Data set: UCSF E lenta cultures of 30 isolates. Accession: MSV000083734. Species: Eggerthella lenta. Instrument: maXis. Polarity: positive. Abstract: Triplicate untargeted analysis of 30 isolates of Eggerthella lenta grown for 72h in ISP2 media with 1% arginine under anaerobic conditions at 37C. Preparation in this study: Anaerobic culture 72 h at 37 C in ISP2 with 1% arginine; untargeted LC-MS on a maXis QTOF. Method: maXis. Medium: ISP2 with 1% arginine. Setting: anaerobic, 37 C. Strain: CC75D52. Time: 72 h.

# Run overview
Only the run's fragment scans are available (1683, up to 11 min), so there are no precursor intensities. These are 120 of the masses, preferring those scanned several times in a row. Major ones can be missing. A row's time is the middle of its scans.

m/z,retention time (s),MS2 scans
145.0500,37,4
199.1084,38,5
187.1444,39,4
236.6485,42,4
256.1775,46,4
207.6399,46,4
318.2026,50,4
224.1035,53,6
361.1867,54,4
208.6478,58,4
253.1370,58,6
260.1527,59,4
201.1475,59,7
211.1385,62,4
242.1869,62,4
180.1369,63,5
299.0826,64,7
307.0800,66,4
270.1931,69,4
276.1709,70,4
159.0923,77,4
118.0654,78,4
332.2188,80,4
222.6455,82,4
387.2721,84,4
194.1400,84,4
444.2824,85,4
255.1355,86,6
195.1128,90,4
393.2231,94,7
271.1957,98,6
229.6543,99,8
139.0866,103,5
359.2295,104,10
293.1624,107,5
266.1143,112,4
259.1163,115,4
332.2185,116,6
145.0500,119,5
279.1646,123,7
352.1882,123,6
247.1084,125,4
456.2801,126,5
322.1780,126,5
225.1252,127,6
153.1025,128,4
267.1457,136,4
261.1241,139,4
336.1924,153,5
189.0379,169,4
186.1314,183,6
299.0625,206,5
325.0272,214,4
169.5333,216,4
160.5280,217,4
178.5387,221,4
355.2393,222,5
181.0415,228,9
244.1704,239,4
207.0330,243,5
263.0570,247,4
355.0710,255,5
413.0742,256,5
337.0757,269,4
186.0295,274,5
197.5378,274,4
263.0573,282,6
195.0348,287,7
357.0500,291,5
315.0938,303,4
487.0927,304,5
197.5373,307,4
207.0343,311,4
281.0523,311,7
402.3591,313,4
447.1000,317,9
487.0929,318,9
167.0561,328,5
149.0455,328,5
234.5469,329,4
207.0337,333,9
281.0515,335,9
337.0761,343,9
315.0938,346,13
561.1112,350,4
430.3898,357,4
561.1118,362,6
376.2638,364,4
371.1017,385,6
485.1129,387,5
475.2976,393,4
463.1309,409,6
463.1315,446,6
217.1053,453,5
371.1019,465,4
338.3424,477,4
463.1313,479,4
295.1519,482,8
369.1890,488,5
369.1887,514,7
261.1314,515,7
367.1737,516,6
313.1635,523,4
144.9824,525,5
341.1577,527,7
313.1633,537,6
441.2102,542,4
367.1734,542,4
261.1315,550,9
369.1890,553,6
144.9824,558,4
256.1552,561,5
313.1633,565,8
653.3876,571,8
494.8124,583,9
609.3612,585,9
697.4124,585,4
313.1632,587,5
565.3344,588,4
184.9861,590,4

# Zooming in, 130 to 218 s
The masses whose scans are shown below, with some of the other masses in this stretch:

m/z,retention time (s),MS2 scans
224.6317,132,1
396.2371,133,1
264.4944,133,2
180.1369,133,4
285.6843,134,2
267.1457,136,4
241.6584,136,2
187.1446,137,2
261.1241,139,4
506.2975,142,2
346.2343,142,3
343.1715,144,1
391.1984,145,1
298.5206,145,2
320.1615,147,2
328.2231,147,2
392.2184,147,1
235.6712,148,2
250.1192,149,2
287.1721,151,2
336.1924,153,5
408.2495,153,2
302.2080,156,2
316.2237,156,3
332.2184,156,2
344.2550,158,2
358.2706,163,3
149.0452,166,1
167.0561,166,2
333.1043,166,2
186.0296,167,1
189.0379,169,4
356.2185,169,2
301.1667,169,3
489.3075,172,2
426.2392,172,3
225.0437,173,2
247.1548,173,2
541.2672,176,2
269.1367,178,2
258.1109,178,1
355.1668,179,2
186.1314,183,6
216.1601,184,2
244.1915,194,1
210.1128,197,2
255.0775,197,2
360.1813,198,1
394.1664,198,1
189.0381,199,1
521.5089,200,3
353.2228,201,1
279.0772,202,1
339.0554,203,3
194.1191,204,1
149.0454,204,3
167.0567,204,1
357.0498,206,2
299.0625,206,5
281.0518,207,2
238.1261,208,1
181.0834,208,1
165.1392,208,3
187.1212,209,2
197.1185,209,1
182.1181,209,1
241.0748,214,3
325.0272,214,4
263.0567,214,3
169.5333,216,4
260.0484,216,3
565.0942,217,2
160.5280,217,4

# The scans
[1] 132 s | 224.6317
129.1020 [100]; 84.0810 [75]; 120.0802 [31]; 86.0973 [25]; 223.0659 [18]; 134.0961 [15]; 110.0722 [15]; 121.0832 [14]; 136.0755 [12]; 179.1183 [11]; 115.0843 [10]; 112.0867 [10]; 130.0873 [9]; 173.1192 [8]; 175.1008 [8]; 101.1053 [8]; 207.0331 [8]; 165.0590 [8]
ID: Formula: undetermined. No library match.

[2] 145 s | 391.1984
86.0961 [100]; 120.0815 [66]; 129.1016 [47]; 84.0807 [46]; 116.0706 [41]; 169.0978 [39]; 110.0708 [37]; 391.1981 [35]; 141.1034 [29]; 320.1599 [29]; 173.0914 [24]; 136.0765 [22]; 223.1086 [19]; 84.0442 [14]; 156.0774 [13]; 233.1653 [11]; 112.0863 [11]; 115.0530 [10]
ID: C19H27N4O5+; most likely C19H26N4O5 as [M+H]+. No structure assigned.
Assigned peaks: 391.1981 C19H27N4O5+ (precursor) | 320.1599 C16H22N3O4+ | 233.1653 C14H21N2O+ | 223.1086 C11H15N2O3+ | 173.0914 C7H13N2O3+ | 169.0978 C8H13N2O2+ | 156.0774 C6H10N3O2+ | 141.1034 C7H13N2O+ | 136.0765 C8H10NO+ | 129.1016 C6H13N2O+ | 120.0815 C8H10N+ | 116.0706 C5H10NO2+ | 112.0863 C5H10N3+ | 110.0708 C5H8N3+ | 86.0961 C5H12N+ | 84.0807 C5H10N+ | 84.0442 C4H6NO+

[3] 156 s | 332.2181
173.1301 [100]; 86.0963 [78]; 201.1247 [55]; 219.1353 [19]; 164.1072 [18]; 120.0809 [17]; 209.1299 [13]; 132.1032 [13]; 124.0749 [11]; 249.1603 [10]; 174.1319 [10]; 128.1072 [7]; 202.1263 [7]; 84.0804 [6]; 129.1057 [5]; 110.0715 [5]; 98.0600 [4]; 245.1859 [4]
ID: C15H30N3O5+; most likely C15H29N3O5 as [M+H]+. No structure assigned.
Assigned peaks: 249.1603 C14H21N2O2+ | 245.1859 C12H25N2O3+ | 219.1353 C9H19N2O4+ | 201.1247 C9H17N2O3+ | 164.1072 C10H14NO+ | 128.1072 C7H14NO+ | 120.0809 C8H10N+ | 110.0715 C5H8N3+ | 98.0600 C5H8NO+ | 86.0963 C5H12N+ | 84.0804 C5H10N+

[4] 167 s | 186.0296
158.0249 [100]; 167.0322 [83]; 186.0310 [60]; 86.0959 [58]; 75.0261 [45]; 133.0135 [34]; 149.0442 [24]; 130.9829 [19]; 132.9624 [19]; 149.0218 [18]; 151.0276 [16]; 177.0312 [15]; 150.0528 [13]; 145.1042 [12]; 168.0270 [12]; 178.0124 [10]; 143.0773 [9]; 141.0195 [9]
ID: Precursor loses HCl to 150.0528. Low-mass fragments fit 141.0195 C6H5O4+. Formula: undetermined. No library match.

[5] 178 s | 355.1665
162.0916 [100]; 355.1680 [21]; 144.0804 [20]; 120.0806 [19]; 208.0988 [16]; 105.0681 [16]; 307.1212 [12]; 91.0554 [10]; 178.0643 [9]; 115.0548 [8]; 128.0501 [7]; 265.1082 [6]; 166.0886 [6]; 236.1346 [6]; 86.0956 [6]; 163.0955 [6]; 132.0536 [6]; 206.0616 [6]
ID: C20H23N2O4+; most likely C20H22N2O4 as [M+H]+. No structure assigned.
Assigned peaks: 355.1680 C20H23N2O4+ (precursor) | 307.1212 C19H17NO3+• | 208.0988 C14H12N2+• | 206.0616 C14H8NO+ | 178.0643 C13H8N+ | 162.0916 C10H12NO+ | 144.0804 C10H10N+ | 128.0501 C9H6N+ | 120.0806 C8H10N+ | 115.0548 C9H7+ | 91.0554 C7H7+ | 86.0956 C5H12N+
Chance of each structure for C20H22N2O4 [M+H]+: 0.14 CC(=O)NC(Cc1ccccc1)C(=O)NC(Cc1ccccc1)C(=O)O | 0.06 CC(=NC(Cc1ccccc1)C(=O)O)NC(Cc1ccccc1)C(=O)O | 0.80 none of these

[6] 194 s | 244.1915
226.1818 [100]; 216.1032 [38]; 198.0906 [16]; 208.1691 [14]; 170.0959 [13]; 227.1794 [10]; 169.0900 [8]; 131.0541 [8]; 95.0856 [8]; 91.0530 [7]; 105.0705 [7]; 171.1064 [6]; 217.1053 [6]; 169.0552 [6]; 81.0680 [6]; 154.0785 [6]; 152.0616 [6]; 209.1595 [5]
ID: C13H26NO3+; most likely C13H25NO3 as [M+H]+. No structure assigned.
Assigned peaks: 226.1818 C13H24NO2+ | 208.1691 C13H22NO+ | 105.0705 C8H9+ | 95.0856 C7H11+

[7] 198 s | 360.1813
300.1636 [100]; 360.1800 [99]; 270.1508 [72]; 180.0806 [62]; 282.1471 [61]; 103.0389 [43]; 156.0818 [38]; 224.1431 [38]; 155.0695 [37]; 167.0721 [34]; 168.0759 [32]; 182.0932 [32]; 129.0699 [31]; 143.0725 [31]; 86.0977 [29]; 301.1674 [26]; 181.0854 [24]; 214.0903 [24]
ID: Tentative composition C20H26NO5+.

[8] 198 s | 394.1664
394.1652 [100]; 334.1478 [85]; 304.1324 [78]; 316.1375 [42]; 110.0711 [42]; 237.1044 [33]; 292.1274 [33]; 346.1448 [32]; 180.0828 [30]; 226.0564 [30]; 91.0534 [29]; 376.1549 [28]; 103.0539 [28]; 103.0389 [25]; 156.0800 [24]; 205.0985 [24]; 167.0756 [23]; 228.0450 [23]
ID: Tentative composition C23H24NO5+. A better scan would help confirm this.

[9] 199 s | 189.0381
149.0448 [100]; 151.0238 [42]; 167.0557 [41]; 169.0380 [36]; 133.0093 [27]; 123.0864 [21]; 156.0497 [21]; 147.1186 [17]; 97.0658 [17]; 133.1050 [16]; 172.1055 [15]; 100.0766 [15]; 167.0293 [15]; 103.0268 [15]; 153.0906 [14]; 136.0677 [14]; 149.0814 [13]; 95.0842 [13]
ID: Reads as siloxane background ion. A better scan would help confirm this.

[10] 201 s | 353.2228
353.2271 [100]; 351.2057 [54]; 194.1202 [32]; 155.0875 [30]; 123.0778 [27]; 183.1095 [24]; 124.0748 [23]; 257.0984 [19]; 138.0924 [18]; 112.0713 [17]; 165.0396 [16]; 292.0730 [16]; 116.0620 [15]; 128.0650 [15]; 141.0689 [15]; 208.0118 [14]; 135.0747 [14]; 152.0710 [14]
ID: Low-mass fragments fit 138.0924 C8H12NO+. Formula: undetermined. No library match.

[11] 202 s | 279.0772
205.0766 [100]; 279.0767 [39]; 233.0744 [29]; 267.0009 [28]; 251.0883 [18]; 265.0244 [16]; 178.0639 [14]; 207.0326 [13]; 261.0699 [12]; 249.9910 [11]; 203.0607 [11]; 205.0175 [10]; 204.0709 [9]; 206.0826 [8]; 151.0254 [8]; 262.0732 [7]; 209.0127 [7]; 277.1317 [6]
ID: C16H11N2O3+; most likely C16H10N2O3 as [M+H]+. No structure assigned. A better scan would help confirm this.
Assigned peaks: 279.0767 C16H11N2O3+ (precursor) | 205.0766 C14H9N2+

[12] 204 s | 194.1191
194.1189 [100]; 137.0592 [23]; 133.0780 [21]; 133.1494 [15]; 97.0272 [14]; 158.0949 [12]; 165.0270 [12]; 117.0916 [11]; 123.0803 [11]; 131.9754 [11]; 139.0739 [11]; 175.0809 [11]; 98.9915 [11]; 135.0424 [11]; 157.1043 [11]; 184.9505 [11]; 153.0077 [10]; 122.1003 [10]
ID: Tentative composition C11H16NO2+. A better scan would help confirm this.

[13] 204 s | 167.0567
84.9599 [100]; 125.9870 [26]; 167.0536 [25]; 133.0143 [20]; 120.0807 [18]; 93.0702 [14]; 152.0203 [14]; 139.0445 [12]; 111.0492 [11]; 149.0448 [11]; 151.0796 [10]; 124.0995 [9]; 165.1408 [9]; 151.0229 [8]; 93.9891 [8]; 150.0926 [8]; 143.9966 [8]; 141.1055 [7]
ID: Low-mass fragments fit 93.0702 C7H9+. Formula: undetermined. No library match.

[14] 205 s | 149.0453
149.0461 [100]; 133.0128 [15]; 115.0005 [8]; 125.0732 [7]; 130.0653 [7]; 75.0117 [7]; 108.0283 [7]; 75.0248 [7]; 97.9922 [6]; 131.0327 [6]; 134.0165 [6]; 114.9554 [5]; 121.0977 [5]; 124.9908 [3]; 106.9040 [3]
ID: Tentative composition C5H9O5+. A better scan would help confirm this.

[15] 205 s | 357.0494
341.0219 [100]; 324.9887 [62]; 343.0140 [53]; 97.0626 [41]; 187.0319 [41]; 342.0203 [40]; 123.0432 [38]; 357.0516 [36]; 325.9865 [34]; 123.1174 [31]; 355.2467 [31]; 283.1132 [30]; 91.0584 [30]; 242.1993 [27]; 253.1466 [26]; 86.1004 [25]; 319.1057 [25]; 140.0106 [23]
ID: Low-mass fragments fit 123.1174 C9H15+. Formula: undetermined. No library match.

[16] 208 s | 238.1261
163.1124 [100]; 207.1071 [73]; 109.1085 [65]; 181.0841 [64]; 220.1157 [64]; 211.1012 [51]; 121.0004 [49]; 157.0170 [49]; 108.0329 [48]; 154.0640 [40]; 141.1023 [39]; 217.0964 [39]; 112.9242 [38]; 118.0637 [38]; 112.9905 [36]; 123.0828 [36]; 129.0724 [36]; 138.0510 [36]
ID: Precursor loses H2O to 220.1157. Low-mass fragments fit 163.1124 C11H15O+. Formula: undetermined. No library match.

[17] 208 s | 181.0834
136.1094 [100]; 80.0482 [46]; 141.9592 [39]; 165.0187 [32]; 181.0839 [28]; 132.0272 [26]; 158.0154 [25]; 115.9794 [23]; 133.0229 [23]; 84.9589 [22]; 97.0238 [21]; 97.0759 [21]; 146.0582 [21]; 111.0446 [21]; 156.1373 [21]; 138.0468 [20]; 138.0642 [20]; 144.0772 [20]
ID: Low-mass fragments fit 111.0446 C6H7O2+. Formula: undetermined. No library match.

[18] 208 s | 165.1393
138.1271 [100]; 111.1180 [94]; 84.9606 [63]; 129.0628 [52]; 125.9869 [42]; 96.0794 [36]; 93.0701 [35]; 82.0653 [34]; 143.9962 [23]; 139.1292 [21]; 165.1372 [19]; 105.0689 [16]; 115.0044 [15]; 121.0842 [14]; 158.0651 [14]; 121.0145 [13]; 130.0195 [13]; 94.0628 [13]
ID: Tentative composition C10H17N2+. Some main peaks are unassigned, so the spectrum may be mixed.

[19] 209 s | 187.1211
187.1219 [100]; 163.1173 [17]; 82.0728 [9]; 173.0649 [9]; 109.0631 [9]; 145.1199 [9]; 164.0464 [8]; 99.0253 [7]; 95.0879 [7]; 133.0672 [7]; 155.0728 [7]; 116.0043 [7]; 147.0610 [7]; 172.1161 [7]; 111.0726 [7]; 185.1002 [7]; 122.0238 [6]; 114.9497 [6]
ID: Tentative composition C10H16N2Na+. This ion alone may not settle the call.

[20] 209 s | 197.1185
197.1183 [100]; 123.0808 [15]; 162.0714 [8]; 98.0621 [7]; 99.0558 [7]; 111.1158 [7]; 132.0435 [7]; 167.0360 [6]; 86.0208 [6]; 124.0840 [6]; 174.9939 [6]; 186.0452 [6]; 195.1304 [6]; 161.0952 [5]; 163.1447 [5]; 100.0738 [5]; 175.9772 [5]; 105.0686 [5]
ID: Tentative composition C11H17O3+. This spectrum alone may not be enough to confirm it.

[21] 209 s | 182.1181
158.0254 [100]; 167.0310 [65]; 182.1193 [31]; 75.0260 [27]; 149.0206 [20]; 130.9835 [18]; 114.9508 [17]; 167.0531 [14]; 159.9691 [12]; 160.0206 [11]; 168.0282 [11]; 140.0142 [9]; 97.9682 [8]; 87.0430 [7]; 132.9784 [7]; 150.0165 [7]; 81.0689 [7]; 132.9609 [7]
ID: Tentative composition C10H16NO2+. A better scan would help confirm this. Some main peaks are unassigned, so the spectrum may be mixed.

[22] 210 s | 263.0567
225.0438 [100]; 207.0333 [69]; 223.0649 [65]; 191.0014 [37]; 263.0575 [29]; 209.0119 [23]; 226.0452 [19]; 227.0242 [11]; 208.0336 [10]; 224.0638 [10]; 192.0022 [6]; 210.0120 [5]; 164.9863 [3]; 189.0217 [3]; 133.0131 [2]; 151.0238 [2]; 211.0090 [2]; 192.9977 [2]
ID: Reads as siloxane background ion.

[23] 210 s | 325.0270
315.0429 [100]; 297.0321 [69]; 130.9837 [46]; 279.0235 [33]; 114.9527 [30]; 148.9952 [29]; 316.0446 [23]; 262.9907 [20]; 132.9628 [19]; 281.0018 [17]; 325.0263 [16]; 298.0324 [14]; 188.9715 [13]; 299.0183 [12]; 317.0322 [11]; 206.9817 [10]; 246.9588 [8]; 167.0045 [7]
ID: Reads as calcium adduct ion (CaC9H17O8S+).

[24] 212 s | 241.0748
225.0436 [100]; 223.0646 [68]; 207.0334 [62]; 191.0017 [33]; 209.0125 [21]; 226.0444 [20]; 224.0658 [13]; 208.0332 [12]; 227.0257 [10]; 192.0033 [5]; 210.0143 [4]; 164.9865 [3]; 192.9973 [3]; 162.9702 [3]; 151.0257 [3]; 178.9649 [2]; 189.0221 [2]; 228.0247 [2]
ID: Reads as siloxane background ion.

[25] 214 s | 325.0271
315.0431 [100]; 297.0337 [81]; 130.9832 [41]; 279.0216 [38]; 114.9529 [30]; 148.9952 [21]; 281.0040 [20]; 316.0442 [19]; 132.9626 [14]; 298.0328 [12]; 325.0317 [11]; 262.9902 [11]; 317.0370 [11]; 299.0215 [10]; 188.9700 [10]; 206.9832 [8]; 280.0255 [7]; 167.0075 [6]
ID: Reads as calcium adduct ion (CaC9H17O8S+).

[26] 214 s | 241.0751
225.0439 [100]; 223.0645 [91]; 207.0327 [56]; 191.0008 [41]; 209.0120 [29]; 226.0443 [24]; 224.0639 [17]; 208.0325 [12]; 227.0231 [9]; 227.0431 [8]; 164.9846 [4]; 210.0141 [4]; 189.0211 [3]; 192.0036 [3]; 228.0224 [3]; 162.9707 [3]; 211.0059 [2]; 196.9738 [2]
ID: Reads as siloxane background ion.

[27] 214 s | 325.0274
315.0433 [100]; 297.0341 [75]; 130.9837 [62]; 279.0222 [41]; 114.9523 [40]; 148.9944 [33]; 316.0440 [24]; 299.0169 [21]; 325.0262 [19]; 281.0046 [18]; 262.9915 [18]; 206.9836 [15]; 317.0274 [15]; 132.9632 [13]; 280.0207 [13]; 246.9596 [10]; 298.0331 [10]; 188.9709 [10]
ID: Reads as calcium adduct ion (CaC9H17O8S+).

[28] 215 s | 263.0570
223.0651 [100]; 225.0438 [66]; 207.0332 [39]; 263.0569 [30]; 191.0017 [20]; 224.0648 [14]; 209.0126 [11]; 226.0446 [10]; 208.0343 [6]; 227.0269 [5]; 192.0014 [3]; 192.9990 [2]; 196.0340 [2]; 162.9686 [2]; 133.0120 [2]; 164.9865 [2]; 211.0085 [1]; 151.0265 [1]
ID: Reads as siloxane background ion.

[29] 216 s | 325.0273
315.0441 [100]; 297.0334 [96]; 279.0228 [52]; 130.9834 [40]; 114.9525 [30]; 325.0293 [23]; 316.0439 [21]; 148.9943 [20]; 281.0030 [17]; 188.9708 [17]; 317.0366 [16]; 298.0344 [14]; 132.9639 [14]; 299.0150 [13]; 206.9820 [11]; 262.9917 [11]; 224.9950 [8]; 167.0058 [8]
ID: Reads as calcium adduct ion (CaC9H17O8S+).

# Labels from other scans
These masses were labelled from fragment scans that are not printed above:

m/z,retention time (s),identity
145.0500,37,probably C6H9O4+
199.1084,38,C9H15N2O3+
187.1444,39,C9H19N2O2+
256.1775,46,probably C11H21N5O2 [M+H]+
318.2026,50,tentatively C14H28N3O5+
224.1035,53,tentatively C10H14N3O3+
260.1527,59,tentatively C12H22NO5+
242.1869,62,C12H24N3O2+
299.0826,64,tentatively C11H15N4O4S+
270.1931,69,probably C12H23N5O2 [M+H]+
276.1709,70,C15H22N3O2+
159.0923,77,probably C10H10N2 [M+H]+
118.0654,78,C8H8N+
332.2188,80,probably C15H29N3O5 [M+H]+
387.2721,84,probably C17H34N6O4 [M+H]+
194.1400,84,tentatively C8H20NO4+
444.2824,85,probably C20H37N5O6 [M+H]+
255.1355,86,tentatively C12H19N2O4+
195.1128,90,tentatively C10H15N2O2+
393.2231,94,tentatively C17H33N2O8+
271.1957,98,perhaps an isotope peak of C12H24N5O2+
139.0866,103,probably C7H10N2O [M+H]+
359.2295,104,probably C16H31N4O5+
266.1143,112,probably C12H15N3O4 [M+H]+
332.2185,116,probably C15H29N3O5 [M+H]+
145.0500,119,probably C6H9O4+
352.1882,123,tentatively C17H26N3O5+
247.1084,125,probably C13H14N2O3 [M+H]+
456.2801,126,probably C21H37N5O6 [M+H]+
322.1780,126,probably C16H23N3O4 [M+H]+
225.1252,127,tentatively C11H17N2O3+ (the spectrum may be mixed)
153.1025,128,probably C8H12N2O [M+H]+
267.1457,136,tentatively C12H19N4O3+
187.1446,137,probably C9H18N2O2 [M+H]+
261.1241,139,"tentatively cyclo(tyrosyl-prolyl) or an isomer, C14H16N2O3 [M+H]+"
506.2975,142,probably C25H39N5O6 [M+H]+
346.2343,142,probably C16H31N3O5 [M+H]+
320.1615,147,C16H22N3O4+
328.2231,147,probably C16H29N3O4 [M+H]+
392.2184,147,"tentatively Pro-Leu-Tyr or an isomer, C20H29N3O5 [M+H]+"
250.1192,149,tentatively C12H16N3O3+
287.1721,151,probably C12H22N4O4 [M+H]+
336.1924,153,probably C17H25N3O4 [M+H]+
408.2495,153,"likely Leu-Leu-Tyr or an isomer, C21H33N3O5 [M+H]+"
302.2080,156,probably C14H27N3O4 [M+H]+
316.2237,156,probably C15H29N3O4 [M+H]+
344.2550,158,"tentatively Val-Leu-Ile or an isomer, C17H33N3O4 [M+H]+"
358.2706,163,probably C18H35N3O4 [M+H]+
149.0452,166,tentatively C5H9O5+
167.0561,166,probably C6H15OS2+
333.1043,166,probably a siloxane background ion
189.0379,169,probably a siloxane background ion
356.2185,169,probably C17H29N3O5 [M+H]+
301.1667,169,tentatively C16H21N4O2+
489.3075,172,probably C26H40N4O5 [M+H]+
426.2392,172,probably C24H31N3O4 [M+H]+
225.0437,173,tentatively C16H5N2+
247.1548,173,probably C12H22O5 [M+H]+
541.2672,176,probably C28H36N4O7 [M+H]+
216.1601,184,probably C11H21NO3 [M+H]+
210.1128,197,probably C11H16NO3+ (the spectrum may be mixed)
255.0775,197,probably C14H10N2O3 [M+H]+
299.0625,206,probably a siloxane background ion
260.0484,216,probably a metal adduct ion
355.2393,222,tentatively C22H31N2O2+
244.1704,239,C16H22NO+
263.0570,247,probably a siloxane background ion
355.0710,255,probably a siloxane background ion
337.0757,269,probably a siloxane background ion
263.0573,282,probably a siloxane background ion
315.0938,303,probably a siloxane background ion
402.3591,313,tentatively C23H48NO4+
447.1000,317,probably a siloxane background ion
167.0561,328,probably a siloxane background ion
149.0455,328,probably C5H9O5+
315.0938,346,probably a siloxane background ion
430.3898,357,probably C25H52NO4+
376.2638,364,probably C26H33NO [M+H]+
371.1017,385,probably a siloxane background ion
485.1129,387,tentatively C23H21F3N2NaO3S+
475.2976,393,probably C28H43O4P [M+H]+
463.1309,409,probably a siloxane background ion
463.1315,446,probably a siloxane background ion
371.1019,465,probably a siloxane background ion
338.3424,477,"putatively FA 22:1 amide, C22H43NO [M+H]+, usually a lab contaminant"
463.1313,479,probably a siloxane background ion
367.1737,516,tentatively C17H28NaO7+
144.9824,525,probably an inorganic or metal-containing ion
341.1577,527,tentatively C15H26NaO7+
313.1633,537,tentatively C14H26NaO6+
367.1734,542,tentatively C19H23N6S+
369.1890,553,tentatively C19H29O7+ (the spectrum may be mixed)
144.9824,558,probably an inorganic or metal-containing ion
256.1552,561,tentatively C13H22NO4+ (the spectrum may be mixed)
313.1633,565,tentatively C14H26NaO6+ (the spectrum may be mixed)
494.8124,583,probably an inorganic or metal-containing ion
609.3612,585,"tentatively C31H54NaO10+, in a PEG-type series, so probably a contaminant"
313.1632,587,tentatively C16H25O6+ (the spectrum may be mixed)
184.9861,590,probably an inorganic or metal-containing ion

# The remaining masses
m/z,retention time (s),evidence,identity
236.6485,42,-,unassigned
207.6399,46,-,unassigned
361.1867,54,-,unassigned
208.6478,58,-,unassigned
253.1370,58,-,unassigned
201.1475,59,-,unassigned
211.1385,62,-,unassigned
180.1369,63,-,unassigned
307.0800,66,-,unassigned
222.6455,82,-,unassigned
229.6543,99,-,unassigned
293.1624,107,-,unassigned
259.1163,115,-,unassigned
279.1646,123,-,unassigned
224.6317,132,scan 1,unassigned
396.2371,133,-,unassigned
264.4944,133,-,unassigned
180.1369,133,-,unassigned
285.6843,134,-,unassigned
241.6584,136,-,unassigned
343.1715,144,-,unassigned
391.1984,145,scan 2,probably C19H26N4O5 [M+H]+
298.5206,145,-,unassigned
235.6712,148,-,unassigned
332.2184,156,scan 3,probably C15H29N3O5 [M+H]+
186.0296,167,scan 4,unassigned
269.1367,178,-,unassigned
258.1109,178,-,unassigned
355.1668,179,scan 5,probably C20H22N2O4 [M+H]+
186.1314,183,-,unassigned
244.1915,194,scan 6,probably C13H25NO3 [M+H]+
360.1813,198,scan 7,tentatively C20H26NO5+
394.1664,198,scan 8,tentatively C23H24NO5+
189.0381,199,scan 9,probably a siloxane background ion
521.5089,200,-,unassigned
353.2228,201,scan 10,unassigned
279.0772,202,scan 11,probably C16H10N2O3 [M+H]+
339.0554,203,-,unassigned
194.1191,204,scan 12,tentatively C11H16NO2+
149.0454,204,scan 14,tentatively C5H9O5+
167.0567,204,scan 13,unassigned
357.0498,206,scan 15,unassigned
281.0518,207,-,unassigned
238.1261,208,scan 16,unassigned
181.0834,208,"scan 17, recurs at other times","unassigned (perhaps background, or a peak's tail)"
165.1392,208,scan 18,tentatively C10H17N2+ (the spectrum may be mixed)
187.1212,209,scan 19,tentatively C10H16N2Na+
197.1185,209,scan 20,tentatively C11H17O3+
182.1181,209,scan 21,tentatively C10H16NO2+ (the spectrum may be mixed)
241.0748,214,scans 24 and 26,probably a siloxane background ion
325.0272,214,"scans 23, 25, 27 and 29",probably a calcium adduct ion
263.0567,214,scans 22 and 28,probably a siloxane background ion
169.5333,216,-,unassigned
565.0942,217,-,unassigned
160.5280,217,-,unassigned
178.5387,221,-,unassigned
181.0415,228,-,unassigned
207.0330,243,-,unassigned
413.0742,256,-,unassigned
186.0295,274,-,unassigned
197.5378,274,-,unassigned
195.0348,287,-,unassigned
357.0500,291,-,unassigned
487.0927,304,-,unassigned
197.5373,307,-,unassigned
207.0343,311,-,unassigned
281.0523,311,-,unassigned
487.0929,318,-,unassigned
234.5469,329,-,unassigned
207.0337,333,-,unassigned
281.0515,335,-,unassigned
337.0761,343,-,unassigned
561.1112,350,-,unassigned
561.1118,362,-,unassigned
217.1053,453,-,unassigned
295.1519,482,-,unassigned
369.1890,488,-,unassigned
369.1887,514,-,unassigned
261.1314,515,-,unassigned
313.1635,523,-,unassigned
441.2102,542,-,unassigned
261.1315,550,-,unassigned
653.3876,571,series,"likely an ethoxylated polymer, one of a series 44.026 Da apart in neutral mass"
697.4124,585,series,"likely an ethoxylated polymer, one of a series 44.026 Da apart in neutral mass"
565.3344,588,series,"likely an ethoxylated polymer, one of a series 44.026 Da apart in neutral mass"